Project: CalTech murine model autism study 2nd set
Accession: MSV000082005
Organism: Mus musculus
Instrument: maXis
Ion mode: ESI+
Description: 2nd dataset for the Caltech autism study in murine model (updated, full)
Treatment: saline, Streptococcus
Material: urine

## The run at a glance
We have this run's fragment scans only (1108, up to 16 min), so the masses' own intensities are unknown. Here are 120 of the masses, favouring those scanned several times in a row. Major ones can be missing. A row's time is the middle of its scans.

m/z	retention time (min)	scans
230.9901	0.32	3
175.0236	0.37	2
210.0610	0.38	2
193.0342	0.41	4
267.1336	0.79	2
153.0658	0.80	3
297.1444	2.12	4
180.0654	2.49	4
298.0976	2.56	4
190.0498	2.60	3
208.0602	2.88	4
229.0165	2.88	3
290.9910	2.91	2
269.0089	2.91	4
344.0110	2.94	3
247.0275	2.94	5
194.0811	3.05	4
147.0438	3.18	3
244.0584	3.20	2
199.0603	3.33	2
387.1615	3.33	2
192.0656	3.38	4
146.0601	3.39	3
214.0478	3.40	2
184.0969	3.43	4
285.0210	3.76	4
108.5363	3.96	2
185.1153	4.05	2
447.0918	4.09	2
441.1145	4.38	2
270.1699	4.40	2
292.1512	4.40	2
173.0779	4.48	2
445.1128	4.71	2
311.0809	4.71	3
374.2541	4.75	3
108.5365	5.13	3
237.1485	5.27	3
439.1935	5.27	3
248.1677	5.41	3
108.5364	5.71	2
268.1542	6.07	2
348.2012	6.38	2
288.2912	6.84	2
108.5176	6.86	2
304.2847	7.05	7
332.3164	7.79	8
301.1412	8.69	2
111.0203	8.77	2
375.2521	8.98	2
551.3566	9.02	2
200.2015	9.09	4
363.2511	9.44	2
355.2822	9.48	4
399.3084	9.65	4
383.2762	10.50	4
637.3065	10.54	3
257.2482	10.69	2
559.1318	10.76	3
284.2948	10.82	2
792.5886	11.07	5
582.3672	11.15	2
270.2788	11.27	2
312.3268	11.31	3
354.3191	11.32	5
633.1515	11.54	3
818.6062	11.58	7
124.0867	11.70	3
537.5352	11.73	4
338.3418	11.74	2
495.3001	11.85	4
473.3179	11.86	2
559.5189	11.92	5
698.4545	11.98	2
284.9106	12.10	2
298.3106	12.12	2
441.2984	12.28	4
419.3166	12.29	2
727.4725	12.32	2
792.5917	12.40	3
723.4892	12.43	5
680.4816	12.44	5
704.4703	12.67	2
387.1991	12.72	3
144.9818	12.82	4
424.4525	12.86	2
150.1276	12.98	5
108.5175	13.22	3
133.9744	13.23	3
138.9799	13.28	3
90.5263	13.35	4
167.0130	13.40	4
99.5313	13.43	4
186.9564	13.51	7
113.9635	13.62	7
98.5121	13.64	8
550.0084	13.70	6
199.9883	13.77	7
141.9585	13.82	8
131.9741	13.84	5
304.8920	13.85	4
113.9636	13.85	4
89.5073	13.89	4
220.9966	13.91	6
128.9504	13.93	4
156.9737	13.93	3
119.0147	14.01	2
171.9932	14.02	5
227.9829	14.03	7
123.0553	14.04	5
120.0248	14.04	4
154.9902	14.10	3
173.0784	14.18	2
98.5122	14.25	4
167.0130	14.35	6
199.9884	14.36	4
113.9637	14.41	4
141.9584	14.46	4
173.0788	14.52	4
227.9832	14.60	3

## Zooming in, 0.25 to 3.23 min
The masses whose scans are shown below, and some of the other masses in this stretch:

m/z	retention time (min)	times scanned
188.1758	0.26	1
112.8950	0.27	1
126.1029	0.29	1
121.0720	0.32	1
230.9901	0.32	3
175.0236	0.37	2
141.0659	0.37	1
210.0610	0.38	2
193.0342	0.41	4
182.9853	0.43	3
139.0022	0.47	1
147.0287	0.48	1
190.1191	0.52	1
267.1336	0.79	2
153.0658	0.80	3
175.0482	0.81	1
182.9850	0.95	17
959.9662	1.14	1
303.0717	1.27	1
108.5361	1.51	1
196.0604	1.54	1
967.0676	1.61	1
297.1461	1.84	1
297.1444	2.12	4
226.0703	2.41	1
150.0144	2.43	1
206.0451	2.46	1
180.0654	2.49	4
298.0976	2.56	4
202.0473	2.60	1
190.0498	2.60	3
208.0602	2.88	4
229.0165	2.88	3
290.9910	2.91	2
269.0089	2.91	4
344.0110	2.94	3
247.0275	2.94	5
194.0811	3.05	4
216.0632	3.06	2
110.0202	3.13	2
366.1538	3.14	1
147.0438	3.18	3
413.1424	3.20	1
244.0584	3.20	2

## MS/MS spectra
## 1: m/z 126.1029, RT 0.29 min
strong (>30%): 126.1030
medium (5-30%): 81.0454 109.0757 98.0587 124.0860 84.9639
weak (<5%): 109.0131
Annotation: Likely formula C6H11N3 ([M+H]+, ion C6H12N3+). Confidence 0.93.
Assigned peaks:
- 81.0454: C4H5N2+ loss of C2H7N
- 109.0757: C6H9N2+ loss of NH3
- 126.1030: precursor

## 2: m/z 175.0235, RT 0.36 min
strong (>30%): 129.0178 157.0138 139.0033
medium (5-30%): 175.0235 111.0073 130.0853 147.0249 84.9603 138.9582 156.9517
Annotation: [M+H-H2O]+ of C6H8O7; best candidate, uncertain: Citric acid, O=C(O)CC(O)(CC(=O)O)C(=O)O. A better scan would help confirm this. Confidence 0.62.
Structure candidates, most likely first:
- Citric acid, O=C(O)CC(O)(CC(=O)O)C(=O)O as [M+H-H2O]+, p=62%
- Aconitic acid, O=C(O)C=C(CC(=O)O)C(=O)O as [M+H]+, p=7%
- not listed, p=31%
Assigned peaks:
- 111.0073: C5H3O3+ loss of CH2O2 + H2O
- 129.0178: C5H5O4+ loss of CH2O2
- 157.0138: C6H5O5+ loss of H2O
- 175.0235: precursor

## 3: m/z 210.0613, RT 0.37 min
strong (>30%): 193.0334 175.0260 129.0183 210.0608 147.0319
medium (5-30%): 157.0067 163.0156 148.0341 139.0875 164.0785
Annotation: Appears at about the same time as scan 2, and together they fit one molecule, C6H8O7, as [M+H-H2O]+ there and [M+NH4]+ here. The ion is then C6H12NO7+.

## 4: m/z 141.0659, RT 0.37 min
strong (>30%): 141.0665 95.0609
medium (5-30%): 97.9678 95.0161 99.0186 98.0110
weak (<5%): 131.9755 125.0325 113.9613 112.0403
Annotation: Likely formula C6H8N2O2 ([M+H]+, ion C6H9N2O2+). Confidence 0.97.
Structure candidates for C6H8N2O2 [M+H]+, most likely first:
- Methylimidazoleacetic acid, Cn1cnc(CC(=O)O)c1, p=34%
- 2-amino-1,4-dihydropyridine-4-carboxylic acid, NC1=CC(C(=O)O)C=CN1, p=5%
- not listed, p=61%
Assigned peaks:
- 95.0609: C5H7N2+ loss of CH2O2
- 98.0110: C3H2N2O2+•
- 99.0186: C3H3N2O2+ loss of C3H6
- 112.0403: C5H6NO2+ loss of CH3N
- 141.0665: precursor

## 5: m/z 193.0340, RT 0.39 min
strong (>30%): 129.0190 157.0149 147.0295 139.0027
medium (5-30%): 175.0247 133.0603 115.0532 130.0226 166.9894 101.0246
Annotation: Appears at about the same time as scan 2, and the two masses fit one molecule, C6H8O7, as [M+H-H2O]+ there and [M+H]+ here. [M+H]+ of C6H8O7, probably Citric acid, O=C(O)CC(O)(CC(=O)O)C(=O)O. Confidence 0.83. Likely class: Carboxylic acids and derivatives. A better scan would help confirm this.
Structure candidates for C6H8O7 [M+H]+, most likely first:
- Citric acid, O=C(O)CC(O)(CC(=O)O)C(=O)O, p=83%
- not listed, p=17%
Assigned peaks:
- 101.0246: C4H5O3+ loss of C2H4O4
- 129.0190: C5H5O4+ loss of CH2O2 + H2O
- 147.0295: C5H7O5+ loss of CH2O2
- 175.0247: C6H7O6+ loss of H2O

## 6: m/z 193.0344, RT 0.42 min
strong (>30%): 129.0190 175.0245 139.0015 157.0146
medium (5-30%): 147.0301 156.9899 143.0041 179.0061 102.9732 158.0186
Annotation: Elutes with scan 2, and the two masses fit one molecule, C6H8O7, as [M+H-H2O]+ there and [M+H]+ here. [M+H]+ of C6H8O7, probably Citric acid, O=C(O)CC(O)(CC(=O)O)C(=O)O. A better scan would help confirm this. Confidence 0.83.
Structure candidates for C6H8O7 [M+H]+, most likely first:
- Citric acid, O=C(O)CC(O)(CC(=O)O)C(=O)O, p=83%
- not listed, p=17%
Assigned peaks:
- 129.0190: C5H5O4+ loss of CH2O2 + H2O
- 147.0301: C5H7O5+ loss of CH2O2
- 157.0146: C6H5O5+ loss of 2 H2O
- 175.0245: C6H7O6+ loss of H2O

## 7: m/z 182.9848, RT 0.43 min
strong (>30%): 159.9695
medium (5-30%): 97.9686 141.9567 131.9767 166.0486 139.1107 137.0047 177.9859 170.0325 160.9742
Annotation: Likely inorganic or metal-containing ion. Confidence 0.80.

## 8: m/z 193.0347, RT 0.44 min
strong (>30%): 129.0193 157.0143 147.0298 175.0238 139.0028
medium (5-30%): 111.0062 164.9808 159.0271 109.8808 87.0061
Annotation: Comes out with scan 2, and the two masses fit one molecule, C6H8O7, as [M+H-H2O]+ there and [M+H]+ here. Level 2: Citric acid | C6H8O7 | [M+H]+ | O=C(O)CC(O)(CC(=O)O)C(=O)O.
Assigned peaks:
- 129.0193: C5H5O4+ loss of CH2O2 + H2O
- 147.0298: C5H7O5+ loss of CH2O2
- 157.0143: C6H5O5+ loss of 2 H2O
- 175.0238: C6H7O6+ loss of H2O

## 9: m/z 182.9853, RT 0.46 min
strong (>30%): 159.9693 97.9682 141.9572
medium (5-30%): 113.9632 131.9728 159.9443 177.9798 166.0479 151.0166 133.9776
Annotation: Likely inorganic or metal-containing ion. Confidence 0.80.

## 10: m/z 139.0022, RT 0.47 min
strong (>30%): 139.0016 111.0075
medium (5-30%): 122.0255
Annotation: Tentative composition C6H3O4+. May be an in-source fragment. Confidence 0.83.
Assigned peaks:
- 111.0075: C5H3O3+ loss of CO
- 139.0016: precursor

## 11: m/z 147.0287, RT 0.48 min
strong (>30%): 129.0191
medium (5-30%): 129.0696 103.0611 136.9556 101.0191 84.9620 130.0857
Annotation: Likely formula C5H6O5 ([M+H]+, ion C5H7O5+). Confidence 0.95.
Structure candidates for C5H6O5 [M+H]+, most likely first:
- 3-hydroxypent-2-enedioic acid, O=C(O)C=C(O)CC(=O)O, p=13%
- Alpha-ketoglutaric acid, O=C(O)CCC(=O)C(=O)O, p=8%
- not listed, p=79%
Assigned peaks:
- 129.0191: C5H5O4+ loss of H2O

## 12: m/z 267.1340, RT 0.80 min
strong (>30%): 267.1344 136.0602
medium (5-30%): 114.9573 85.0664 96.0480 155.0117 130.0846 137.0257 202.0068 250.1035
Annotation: Tentative composition C13H19N2O4+. The call may need more than this one scan.

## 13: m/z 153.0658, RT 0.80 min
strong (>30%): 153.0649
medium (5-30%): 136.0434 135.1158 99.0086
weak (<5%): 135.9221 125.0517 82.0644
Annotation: Composition C7H9N2O2+; not identified further.

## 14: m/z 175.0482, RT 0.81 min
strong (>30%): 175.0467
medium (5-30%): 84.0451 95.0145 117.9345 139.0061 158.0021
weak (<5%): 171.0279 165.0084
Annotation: Tentative composition C7H8N2NaO2+. This ion alone may not settle the call.

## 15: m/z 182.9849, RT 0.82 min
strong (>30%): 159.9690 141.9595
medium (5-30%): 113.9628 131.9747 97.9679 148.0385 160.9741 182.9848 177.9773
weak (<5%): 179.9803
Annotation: Likely inorganic or metal-containing ion. Confidence 0.80.

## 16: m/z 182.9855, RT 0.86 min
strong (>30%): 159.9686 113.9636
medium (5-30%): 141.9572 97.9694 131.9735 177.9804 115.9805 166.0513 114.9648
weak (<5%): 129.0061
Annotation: Likely inorganic or metal-containing ion. Confidence 0.80.

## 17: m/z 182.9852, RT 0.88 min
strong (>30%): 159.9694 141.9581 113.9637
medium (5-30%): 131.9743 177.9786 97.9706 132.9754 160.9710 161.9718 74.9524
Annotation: Likely inorganic or metal-containing ion. Confidence 0.80.

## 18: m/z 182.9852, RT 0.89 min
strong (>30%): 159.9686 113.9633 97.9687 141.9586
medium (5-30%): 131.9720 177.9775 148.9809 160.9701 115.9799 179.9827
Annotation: Likely inorganic or metal-containing ion. Confidence 0.80.

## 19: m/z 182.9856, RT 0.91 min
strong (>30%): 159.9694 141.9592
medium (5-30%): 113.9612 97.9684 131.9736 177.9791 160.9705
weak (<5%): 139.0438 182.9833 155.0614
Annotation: Likely inorganic or metal-containing ion. Confidence 0.80.

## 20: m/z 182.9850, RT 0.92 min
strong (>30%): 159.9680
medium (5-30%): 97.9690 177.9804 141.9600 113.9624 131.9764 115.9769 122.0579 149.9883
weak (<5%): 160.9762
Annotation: Likely inorganic or metal-containing ion. Confidence 0.80.

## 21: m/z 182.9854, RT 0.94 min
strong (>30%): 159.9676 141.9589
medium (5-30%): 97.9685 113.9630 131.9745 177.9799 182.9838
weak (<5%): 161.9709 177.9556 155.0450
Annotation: Likely inorganic or metal-containing ion. Confidence 0.80.

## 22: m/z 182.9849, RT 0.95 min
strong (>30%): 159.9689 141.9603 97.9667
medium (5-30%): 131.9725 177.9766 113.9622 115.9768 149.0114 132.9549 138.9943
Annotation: Likely inorganic or metal-containing ion. Confidence 0.80.

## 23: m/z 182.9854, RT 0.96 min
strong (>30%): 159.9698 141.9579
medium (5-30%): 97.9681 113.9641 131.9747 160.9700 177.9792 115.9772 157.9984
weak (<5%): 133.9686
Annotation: Likely inorganic or metal-containing ion. Confidence 0.80.

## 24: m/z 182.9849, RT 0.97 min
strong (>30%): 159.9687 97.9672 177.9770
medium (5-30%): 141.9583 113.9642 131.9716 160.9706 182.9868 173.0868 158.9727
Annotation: Likely inorganic or metal-containing ion. Confidence 0.80.

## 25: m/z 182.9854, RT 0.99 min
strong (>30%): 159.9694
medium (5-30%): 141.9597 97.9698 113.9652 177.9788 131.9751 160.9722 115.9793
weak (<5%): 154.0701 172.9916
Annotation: Likely inorganic or metal-containing ion. Confidence 0.80.

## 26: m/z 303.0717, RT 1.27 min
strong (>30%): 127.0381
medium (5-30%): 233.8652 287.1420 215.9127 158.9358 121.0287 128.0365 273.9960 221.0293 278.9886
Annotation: Mass differences fit C6H8O6 to 127.0381. Candidate ion formulas, none certain: C12H15O9+ 0.43. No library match.

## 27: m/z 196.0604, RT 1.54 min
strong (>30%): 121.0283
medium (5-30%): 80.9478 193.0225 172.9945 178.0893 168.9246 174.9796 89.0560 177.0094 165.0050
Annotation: Composition C9H10NO4+; not identified further. Confidence 0.97.
Assigned peaks:
- 121.0283: C7H5O2+ loss of C2H5NO2

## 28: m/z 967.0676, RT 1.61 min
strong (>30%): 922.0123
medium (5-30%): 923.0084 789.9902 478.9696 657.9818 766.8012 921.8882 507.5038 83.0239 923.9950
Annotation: Mass differences fit C2H7N to 922.0123. No confident formula. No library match.

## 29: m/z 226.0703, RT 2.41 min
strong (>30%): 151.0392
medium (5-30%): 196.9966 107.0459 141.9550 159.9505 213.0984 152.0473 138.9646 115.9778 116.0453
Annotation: Mass differences fit C2H5NO2 to 151.0392. Candidate ion formulas, none certain: C10H12NO5+ 0.08. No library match.

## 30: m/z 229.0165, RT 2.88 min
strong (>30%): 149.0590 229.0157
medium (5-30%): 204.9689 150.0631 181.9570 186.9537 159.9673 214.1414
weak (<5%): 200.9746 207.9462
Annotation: Tentative composition C9H9O5S+. This ion alone may not settle the call. Confidence 0.56.
Assigned peaks:
- 149.0590: C9H9O2+ loss of SO3
- 229.0157: precursor

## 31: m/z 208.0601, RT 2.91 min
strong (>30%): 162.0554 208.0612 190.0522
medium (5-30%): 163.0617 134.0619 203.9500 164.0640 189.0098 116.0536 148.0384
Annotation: Likely formula C10H9NO4 ([M+H]+, ion C10H10NO4+). A better scan would help confirm this. Confidence 0.80.
Assigned peaks:
- 148.0384: C8H6NO2+ loss of C2H4O2
- 162.0554: C9H8NO2+ loss of CH2O2
- 208.0612: precursor

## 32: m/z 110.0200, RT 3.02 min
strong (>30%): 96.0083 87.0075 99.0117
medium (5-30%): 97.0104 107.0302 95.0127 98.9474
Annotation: Likely inorganic or metal-containing ion. A better scan would help confirm this. Confidence 0.66.

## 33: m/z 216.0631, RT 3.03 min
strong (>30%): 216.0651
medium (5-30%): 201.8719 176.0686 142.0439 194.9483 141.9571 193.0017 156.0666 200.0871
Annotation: Composition C10H11NNaO3+; not identified further. This ion alone may not settle the call.

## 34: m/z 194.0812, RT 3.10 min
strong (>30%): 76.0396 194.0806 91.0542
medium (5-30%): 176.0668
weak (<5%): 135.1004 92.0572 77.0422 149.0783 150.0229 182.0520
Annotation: C10H11NO3, seen as [M+H]+. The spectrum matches Phenylacetylglycine, O=C(O)CN=C(O)Cc1ccccc1 (MSI level 2).
Assigned peaks:
- 76.0396: C2H6NO2+ loss of C8H6O
- 91.0542: C7H7+ benzyl/tropylium
- 194.0806: precursor

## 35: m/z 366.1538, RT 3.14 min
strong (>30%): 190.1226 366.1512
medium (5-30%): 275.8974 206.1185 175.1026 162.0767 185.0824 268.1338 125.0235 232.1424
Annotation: Tentative composition C18H24NO7+. A better scan would help confirm this. Confidence 0.70.
Assigned peaks:
- 125.0235: C6H5O3+
- 162.0767: C6H12NO4+
- 185.0824: C9H13O4+ loss of C9H11NO3
- 190.1226: C12H16NO+ loss of C6H8O6
- 206.1185: C12H16NO2+ loss of C6H8O5
- 268.1338: C17H18NO2+
- 366.1512: precursor

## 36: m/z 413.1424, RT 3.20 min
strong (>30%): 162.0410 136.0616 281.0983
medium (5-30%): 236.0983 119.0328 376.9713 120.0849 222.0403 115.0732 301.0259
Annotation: Likely N6-Threonylcarbamoyladenosine, CC(O)C(NC(=O)Nc1ncnc2c1ncn2C1OC(CO)C(O)C1O)C(=O)O or a close isomer (C15H20N6O8, [M+H]+). Confidence 0.88. Likely class: Purine nucleosides.
Structure candidates for C15H20N6O8 [M+H]+, most likely first:
- N6-Threonylcarbamoyladenosine, CC(O)C(NC(=O)Nc1ncnc2c1ncn2C1OC(CO)C(O)C1O)C(=O)O, p=36%
- not listed, p=64%
Assigned peaks:
- 236.0983: C6H14N5O5+ loss of C9H7NO3

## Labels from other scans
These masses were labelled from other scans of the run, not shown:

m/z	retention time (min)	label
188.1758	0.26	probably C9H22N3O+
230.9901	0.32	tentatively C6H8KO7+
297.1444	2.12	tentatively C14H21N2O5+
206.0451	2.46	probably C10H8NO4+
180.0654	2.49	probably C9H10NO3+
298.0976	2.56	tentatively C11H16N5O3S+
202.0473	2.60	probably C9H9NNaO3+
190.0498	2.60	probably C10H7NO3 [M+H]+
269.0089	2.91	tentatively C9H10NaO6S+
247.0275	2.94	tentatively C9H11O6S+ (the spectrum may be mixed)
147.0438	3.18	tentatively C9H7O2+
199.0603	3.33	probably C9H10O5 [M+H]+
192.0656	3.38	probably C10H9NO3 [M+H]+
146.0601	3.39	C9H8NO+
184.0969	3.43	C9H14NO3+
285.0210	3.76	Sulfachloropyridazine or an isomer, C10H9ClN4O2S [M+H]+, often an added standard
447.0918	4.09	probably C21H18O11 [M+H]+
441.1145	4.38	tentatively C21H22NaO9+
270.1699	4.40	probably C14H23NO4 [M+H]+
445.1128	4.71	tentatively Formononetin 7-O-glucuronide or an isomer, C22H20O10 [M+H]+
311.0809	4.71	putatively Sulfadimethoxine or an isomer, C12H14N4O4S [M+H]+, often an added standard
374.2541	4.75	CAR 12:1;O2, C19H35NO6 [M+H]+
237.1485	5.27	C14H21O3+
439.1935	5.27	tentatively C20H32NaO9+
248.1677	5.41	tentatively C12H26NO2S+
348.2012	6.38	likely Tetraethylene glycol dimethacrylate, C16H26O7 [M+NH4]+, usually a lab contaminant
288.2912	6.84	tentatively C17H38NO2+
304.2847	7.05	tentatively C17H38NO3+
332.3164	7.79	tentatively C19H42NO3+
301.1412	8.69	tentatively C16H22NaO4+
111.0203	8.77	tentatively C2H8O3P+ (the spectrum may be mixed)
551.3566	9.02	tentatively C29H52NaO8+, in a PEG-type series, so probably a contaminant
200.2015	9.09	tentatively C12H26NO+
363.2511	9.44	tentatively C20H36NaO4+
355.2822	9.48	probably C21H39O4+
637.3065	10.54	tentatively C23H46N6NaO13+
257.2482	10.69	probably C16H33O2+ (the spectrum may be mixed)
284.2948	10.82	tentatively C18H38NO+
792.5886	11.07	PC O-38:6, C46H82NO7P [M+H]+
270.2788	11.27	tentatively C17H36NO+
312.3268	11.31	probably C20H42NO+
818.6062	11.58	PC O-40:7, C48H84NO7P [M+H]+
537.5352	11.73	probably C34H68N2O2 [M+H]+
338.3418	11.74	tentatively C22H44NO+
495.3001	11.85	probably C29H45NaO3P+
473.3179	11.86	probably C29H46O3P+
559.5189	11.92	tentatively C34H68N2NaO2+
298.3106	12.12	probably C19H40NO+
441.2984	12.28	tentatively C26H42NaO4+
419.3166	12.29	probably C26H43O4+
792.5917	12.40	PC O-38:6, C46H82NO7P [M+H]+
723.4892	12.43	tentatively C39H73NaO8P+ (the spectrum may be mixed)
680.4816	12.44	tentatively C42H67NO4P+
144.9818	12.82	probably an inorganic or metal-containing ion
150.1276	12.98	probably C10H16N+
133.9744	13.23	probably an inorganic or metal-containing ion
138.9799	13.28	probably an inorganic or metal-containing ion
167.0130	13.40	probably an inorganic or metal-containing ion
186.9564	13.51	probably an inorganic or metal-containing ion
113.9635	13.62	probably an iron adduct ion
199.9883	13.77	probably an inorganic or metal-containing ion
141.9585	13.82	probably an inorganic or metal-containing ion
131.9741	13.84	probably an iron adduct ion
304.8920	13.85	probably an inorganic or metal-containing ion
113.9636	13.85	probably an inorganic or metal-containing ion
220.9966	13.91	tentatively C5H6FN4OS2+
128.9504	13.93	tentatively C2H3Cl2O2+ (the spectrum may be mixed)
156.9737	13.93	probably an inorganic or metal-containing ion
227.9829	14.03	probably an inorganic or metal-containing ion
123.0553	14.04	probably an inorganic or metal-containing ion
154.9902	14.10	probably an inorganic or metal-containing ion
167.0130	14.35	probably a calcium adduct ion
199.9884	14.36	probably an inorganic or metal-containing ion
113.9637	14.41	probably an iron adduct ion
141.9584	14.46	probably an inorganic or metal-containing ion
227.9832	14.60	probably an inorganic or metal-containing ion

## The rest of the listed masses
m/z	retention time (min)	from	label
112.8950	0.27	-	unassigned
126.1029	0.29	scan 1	probably C6H11N3 [M+H]+
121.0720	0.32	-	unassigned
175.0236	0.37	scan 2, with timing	probably [M+H-H2O]+ of the molecule that gives 193.0342 (likely Citric acid)
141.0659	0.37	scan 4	probably C6H8N2O2 [M+H]+
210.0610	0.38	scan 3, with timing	probably [M+NH4]+ of the molecule that gives 193.0342 (likely Citric acid)
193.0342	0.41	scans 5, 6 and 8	likely Citric acid, C6H8O7 [M+H]+
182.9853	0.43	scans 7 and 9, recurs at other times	probably an inorganic or metal-containing ion (perhaps background, or a peak's tail)
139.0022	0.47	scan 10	tentatively C6H3O4+
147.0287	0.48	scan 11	probably C5H6O5 [M+H]+
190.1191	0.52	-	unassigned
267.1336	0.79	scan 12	tentatively C13H19N2O4+
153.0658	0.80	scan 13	probably C7H9N2O2+
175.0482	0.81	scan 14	tentatively C7H8N2NaO2+
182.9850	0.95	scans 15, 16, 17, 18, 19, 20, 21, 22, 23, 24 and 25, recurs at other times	probably an inorganic or metal-containing ion (perhaps background, or a peak's tail)
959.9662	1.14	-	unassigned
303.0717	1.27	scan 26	unassigned
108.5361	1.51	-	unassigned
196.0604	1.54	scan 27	C9H10NO4+
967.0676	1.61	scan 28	unassigned
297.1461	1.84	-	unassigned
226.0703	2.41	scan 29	unassigned
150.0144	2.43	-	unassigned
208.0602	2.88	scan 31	probably C10H9NO4 [M+H]+
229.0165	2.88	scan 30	tentatively C9H9O5S+
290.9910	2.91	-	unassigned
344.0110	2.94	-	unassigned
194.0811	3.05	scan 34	putatively Phenylacetylglycine, C10H11NO3 [M+H]+
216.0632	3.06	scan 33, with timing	probably [M+Na]+ of the molecule that gives 194.0811 (putatively Phenylacetylglycine)
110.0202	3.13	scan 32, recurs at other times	probably an inorganic or metal-containing ion (perhaps background, or a peak's tail)
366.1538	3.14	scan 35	tentatively C18H24NO7+
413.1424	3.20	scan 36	likely N6-Threonylcarbamoyladenosine or an isomer, C15H20N6O8 [M+H]+
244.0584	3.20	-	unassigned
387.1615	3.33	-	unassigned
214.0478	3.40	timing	probably [M+Na]+ of the molecule that gives 192.0656 (C10H9NO3)
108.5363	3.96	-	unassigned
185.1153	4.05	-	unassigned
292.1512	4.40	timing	probably [M+Na]+ of the molecule that gives 270.1699 (C14H23NO4)
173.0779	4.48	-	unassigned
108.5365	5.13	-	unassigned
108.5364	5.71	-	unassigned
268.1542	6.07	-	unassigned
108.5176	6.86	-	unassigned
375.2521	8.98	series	likely a PEG-type polymer or detergent, one of a series 44.026 Da apart in neutral mass
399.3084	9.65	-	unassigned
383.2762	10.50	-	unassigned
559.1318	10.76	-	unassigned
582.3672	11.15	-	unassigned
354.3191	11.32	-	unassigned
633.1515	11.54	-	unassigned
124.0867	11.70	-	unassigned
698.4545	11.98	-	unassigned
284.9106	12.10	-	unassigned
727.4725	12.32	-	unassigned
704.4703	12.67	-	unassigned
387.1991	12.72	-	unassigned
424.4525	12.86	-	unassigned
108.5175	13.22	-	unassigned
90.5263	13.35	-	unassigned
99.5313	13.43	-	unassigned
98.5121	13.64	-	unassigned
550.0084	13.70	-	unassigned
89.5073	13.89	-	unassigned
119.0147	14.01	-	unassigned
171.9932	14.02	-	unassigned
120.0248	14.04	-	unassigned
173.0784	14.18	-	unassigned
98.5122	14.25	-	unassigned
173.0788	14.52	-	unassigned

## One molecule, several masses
- At 0.41 min, 3 masses probably come from one molecule, likely Citric acid (C6H8O7): 193.0342 [M+H]+, 210.0610 [M+NH4]+ and 175.0236 [M+H-H2O]+.
- At 3.05 min, 2 masses probably come from one molecule, putatively Phenylacetylglycine (C10H11NO3): 194.0811 [M+H]+ and 216.0632 [M+Na]+.
- At 3.38 min, 2 masses probably come from one molecule, C10H9NO3: 192.0656 [M+H]+ and 214.0478 [M+Na]+.
- At 4.40 min, 2 masses probably come from one molecule, C14H23NO4: 270.1699 [M+H]+ and 292.1512 [M+Na]+.